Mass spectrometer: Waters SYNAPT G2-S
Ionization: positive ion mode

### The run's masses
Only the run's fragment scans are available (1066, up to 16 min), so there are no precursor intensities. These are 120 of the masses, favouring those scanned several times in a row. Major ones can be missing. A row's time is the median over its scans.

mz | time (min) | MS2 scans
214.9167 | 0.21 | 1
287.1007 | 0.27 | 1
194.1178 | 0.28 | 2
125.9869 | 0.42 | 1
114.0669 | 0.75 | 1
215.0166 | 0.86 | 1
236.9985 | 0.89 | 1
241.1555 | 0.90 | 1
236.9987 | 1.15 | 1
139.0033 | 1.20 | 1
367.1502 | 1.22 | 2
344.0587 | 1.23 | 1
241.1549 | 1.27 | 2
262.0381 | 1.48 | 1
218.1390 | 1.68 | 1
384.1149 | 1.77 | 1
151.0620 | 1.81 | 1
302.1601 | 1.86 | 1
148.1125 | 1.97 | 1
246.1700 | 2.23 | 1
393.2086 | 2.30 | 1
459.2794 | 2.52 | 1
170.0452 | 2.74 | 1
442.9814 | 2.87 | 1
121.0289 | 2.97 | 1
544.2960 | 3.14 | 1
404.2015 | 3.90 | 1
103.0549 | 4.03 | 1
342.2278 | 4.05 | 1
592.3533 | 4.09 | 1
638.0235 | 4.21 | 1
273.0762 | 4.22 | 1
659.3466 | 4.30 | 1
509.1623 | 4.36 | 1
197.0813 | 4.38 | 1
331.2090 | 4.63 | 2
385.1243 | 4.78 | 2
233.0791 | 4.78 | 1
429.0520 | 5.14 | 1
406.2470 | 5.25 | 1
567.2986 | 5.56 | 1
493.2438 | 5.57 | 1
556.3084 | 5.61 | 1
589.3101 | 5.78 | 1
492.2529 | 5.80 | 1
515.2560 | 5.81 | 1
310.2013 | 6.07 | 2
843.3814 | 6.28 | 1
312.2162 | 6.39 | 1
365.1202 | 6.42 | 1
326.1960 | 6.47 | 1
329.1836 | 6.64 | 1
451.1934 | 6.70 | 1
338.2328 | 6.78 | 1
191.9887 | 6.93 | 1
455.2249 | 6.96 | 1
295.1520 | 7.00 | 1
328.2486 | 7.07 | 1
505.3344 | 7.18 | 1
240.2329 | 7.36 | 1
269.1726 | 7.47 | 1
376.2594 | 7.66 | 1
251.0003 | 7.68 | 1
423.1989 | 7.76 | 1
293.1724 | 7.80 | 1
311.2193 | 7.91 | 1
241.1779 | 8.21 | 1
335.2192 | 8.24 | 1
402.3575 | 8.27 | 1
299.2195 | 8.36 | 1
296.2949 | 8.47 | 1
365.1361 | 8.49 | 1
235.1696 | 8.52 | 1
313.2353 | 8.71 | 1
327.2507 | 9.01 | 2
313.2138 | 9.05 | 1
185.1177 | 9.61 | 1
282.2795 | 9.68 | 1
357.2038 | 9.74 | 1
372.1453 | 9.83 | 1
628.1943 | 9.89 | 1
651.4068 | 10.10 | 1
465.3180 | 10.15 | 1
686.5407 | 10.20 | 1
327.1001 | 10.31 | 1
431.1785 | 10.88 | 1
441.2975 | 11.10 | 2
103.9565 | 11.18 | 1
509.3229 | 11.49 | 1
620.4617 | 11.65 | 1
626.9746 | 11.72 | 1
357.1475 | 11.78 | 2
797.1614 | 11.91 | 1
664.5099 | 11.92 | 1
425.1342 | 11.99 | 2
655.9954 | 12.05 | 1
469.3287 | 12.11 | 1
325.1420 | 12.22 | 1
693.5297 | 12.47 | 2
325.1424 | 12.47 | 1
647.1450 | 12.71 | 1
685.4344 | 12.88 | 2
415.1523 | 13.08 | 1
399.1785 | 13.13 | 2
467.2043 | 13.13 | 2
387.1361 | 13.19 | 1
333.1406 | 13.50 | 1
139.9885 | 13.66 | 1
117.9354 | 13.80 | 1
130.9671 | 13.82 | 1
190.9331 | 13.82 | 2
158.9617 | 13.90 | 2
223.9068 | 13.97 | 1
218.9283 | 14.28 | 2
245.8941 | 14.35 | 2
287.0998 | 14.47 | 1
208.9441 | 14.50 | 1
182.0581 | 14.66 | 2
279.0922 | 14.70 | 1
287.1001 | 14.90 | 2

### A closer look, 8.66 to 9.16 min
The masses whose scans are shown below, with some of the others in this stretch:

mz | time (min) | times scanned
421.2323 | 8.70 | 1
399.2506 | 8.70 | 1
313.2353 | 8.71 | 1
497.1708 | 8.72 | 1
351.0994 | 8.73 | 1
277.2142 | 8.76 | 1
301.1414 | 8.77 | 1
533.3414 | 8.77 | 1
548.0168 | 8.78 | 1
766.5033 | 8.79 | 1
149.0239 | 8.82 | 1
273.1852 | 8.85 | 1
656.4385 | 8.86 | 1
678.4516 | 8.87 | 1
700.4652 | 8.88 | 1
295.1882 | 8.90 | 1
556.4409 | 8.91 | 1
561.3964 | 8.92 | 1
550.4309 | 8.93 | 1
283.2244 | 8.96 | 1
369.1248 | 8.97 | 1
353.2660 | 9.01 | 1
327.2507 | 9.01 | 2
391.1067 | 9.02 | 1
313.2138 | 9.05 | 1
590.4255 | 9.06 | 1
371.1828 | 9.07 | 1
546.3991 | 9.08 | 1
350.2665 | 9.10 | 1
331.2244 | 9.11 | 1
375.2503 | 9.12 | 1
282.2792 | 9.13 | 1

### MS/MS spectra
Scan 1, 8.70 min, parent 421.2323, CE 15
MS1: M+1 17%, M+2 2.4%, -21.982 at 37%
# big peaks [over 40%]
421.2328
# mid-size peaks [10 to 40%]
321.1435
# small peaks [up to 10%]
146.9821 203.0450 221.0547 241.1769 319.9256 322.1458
Likely formula C18H39O7P ([M+Na]+, ion C18H39NaO7P+).
Possible structures for C18H39O7P [M+Na]+ (probability): Tri(butoxyethyl)phosphate, CCCCOCCOP(=O)(OCCOCCCC)OCCOCCCC, p=0.17; other, p=0.83
Assigned peaks: 146.9821 = C2H5NaO4P+; 203.0450 = C6H13NaO4P+; 221.0547 = C6H15NaO5P+; 241.1769 = C12H26NaO3+; 321.1435 = C12H27NaO6P+; 421.2328 = C18H39NaO7P+ precursor

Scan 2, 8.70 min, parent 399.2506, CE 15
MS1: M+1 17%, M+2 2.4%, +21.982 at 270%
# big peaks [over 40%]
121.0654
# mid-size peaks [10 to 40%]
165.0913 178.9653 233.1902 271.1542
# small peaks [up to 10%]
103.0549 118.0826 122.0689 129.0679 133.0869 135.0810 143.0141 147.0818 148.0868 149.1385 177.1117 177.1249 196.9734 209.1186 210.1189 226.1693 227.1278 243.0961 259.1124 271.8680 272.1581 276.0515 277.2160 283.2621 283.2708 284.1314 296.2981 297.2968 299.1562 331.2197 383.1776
Comes out with scan 1, and the two masses fit one molecule, C18H39O7P, as [M+Na]+ there and [M+H]+ here. That would make the ion C18H40O7P+.
Assigned peaks: 103.0549 = C8H7+; 121.0654 = C8H9O+; 133.0869 = C6H13O3+; 147.0818 = C10H11O+; 165.0913 = C10H13O2+; 209.1186 = C12H17O3+; 233.1902 = C16H25O+

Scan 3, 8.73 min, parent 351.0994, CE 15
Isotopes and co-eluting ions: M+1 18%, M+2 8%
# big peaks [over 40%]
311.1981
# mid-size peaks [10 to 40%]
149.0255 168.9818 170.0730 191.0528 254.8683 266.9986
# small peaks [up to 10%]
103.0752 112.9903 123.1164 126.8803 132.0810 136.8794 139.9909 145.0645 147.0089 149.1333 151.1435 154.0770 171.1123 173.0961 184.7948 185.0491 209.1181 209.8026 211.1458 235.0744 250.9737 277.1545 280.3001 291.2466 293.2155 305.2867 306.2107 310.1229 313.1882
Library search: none. No confident formula. By mass alone: 149.1333 C11H17+, 132.0810 C9H10N+.

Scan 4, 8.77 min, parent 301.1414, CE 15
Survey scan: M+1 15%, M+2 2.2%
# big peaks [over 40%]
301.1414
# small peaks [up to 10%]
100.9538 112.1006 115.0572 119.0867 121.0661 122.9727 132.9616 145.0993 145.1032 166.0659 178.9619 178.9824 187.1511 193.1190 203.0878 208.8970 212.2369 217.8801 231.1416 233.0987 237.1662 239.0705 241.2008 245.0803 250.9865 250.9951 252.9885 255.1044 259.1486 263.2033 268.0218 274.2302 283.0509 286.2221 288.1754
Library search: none. No confident formula. Losses from the precursor: C4H8 to 245.0803. By mass alone: 121.0661 C8H9O+, 119.0867 C9H11+.

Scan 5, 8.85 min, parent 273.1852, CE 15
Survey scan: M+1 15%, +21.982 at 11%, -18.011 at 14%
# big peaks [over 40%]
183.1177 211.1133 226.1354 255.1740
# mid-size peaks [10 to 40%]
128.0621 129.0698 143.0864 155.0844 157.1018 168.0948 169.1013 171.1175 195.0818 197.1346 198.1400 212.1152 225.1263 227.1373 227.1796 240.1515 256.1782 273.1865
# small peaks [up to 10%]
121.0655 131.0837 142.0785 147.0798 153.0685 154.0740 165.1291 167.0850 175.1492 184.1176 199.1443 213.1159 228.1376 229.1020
The ion is C18H25O2+.
Assigned peaks: 121.0655 = C8H9O+; 129.0698 = C10H9+; 143.0864 = C11H11+; 147.0798 = C10H11O+; 155.0844 = C12H11+; 157.1018 = C12H13+; 169.1013 = C13H13+; 171.1175 = C13H15+; 175.1492 = C13H19+ loss of C5H6O2; 183.1177 = C14H15+ loss of C4H10O2; 211.1133 = C15H15O+; 225.1263 = C16H17O+; 227.1796 = C17H23+ loss of CH2O2; 255.1740 = C18H23O+ loss of H2O; 273.1865 = C18H25O2+ precursor

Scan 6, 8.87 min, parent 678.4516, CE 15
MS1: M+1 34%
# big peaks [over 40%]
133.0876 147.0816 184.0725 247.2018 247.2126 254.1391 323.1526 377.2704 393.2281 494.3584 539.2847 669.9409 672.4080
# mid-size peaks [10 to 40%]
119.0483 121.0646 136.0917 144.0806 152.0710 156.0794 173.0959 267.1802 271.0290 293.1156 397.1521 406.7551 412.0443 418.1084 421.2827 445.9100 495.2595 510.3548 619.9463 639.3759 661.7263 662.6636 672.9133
Lipid: PC O-30:7 (C38H64NO7P, [M+H]+). Sum composition; the individual chains are not resolved.
Assigned peaks: 119.0483 = C8H7O+; 121.0646 = C8H9O+; 144.0806 = C10H10N+; 147.0816 = C10H11O+; 152.0710 = C8H10NO2+; 156.0794 = C4H15NO3P+; 173.0959 = C12H13O+; 184.0725 = C5H15NO4P+; 254.1391 = C13H20NO4+; 377.2704 = C23H37O4+; 494.3584 = C25H53NO6P+

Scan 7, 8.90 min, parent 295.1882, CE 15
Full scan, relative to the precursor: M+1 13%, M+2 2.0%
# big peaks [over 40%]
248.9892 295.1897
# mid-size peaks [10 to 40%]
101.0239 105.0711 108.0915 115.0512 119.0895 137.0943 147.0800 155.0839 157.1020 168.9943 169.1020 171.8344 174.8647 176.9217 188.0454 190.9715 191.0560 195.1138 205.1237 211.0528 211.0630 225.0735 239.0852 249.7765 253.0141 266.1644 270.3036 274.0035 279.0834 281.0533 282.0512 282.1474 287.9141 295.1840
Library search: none. No confident formula. By mass alone: 101.0239 C4H5O3+.

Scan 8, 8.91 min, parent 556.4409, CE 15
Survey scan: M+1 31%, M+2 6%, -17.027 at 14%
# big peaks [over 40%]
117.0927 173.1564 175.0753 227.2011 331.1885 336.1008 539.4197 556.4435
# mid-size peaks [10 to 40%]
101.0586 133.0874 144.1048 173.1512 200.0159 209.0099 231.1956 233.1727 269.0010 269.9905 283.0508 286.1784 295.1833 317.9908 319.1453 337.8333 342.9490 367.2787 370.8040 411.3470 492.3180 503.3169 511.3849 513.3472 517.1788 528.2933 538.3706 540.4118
Tentative composition C28H62NO9+. This spectrum alone may not be enough to confirm it.

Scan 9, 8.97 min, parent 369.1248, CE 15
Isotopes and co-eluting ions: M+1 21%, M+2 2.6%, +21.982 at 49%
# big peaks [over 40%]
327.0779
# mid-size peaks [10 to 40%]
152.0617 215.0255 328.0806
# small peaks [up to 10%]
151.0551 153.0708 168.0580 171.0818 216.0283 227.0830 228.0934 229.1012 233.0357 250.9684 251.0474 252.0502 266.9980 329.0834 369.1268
Likely formula C21H21O4P ([M+H]+, ion C21H22O4P+).
Assigned peaks: 153.0708 = C12H9+; 229.1012 = C18H13+; 233.0357 = C12H10O3P+; 327.0779 = C18H16O4P+ loss of C3H6; 369.1268 = C21H22O4P+ precursor

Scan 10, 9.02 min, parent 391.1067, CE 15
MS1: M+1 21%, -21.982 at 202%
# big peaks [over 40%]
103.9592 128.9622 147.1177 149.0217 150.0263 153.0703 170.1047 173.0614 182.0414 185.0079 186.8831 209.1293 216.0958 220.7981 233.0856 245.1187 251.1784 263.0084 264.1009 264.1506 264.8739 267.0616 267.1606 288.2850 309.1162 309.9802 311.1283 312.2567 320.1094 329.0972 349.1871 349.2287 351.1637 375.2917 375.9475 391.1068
Comes out with scan 9, and the two masses fit one molecule, C21H21O4P, as [M+H]+ there and [M+Na]+ here. The ion is then C21H21NaO4P+.

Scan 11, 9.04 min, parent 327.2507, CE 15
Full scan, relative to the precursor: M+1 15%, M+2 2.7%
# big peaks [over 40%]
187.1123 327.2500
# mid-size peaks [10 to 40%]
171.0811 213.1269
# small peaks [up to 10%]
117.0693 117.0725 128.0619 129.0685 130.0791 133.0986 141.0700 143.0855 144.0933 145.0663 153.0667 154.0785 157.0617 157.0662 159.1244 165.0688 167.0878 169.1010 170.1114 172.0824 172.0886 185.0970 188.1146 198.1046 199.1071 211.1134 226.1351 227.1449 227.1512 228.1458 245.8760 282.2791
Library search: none. No confident formula.

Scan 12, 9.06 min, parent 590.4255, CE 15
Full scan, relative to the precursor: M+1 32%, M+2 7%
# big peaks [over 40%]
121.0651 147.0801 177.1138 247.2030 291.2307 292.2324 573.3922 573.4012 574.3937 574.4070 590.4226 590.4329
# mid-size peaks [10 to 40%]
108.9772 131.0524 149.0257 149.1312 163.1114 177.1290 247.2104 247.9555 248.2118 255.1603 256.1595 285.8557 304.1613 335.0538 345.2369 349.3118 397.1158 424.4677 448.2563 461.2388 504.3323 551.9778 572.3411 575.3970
Tentative composition C31H60NO9+.
Assigned peaks: 121.0651 = C8H9O+; 147.0801 = C10H11O+; 163.1114 = C11H15O+; 177.1290 = C12H17O+; 255.1603 = C14H23O4+; 291.2307 = C19H31O2+; 349.3118 = C23H41O2+; 448.2563 = C21H38NO9+; 573.4012 = C31H57O9+ loss of NH3; 574.3937 = C30H56NO9+ loss of CH4; 590.4226 = C31H60NO9+ precursor; 590.4329 = C31H60NO9+ precursor

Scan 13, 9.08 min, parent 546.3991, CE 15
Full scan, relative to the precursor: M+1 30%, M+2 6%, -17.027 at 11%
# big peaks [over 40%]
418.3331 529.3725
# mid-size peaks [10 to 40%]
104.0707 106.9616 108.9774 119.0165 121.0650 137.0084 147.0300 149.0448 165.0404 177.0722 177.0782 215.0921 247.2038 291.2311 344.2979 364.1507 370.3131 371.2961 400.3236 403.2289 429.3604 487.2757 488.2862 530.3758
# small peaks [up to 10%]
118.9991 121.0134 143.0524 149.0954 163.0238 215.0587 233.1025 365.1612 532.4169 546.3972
Tentative composition C29H56NO8+. This spectrum alone may not be enough to confirm it.
Assigned peaks: 121.0134 = C3H5O5+; 121.0650 = C8H9O+; 137.0084 = C3H5O6+; 147.0300 = C5H7O5+; 149.0448 = C5H9O5+; 149.0954 = C10H13O+; 163.0238 = C5H7O6+; 165.0404 = C5H9O6+; 215.0921 = C10H15O5+; 233.1025 = C10H17O6+; 247.2038 = C17H27O+; 291.2311 = C19H31O2+; 400.3236 = C26H42NO2+; 418.3331 = C26H44NO3+; 529.3725 = C29H53O8+ loss of NH3; 546.3972 = C29H56NO8+ precursor

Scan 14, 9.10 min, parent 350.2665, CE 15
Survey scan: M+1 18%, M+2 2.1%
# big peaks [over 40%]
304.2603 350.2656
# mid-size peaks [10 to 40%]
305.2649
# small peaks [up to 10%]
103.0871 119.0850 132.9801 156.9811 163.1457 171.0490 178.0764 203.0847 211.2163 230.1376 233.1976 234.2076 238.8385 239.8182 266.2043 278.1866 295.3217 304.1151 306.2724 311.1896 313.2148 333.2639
Tentative composition C19H37NNaO3+. Another ion of the same compound would help confirm this.
Assigned peaks: 304.2603 = C18H35NNaO+ loss of CH2O2; 350.2656 = C19H37NNaO3+ precursor

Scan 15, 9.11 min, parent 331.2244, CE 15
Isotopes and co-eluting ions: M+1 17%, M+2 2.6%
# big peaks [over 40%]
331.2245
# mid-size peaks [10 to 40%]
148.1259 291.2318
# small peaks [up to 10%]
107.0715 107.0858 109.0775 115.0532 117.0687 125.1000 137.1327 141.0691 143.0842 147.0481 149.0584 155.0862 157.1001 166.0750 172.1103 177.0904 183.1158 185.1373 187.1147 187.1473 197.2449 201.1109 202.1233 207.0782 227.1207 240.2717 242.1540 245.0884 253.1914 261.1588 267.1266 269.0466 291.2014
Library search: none. Ranked ion formulas (unconfirmed): C21H31O3+, score 0.40; C19H32NaO3+, score 0.18. By mass alone: 137.1327 C10H17+, 109.0775 C6H9N2+, 107.0858 C8H11+.

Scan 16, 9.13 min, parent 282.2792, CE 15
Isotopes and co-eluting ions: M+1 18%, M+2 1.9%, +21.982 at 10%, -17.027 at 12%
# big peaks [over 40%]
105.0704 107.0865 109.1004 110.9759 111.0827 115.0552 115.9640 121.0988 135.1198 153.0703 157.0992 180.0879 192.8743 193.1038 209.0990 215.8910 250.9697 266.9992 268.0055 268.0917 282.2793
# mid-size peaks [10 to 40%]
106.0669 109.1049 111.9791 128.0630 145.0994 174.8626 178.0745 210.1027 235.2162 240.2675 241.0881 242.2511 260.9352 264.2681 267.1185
Tentative composition C18H36NO+. Some main peaks are unassigned, so the spectrum may be mixed.

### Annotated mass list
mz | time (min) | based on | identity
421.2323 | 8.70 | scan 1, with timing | probably [M+Na]+ of the molecule that gives 399.2506 (C18H39O7P)
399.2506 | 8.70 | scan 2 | probably C18H39O7P [M+H]+
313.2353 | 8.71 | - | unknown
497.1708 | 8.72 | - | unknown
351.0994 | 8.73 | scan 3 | unknown
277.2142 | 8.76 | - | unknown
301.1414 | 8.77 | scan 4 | unknown
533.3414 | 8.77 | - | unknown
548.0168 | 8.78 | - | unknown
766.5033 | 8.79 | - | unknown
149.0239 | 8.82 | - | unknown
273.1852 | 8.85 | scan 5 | C18H25O2+
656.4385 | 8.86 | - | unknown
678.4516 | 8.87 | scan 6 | PC O-30:7, C38H64NO7P [M+H]+
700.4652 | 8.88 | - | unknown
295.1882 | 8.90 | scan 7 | unknown
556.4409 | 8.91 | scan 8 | tentatively C28H62NO9+
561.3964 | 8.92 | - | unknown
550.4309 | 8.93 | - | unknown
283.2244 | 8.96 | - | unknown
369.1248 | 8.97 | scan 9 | probably C21H21O4P [M+H]+
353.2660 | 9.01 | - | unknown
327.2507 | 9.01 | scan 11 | unknown
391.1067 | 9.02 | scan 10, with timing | probably [M+Na]+ of the molecule that gives 369.1248 (C21H21O4P)
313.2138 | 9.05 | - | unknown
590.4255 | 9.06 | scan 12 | tentatively C31H60NO9+
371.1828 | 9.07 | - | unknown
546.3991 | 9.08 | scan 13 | tentatively C29H56NO8+
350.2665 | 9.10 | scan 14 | tentatively C19H37NNaO3+
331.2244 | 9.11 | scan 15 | unknown
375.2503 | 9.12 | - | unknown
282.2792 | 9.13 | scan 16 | tentatively C18H36NO+ (the spectrum may be mixed)

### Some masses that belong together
- At 8.70 min, 2 masses probably come from one molecule, C18H39O7P: 399.2506 [M+H]+ and 421.2323 [M+Na]+.
- At 8.97 min, 2 masses probably come from one molecule, C21H21O4P: 369.1248 [M+H]+ and 391.1067 [M+Na]+.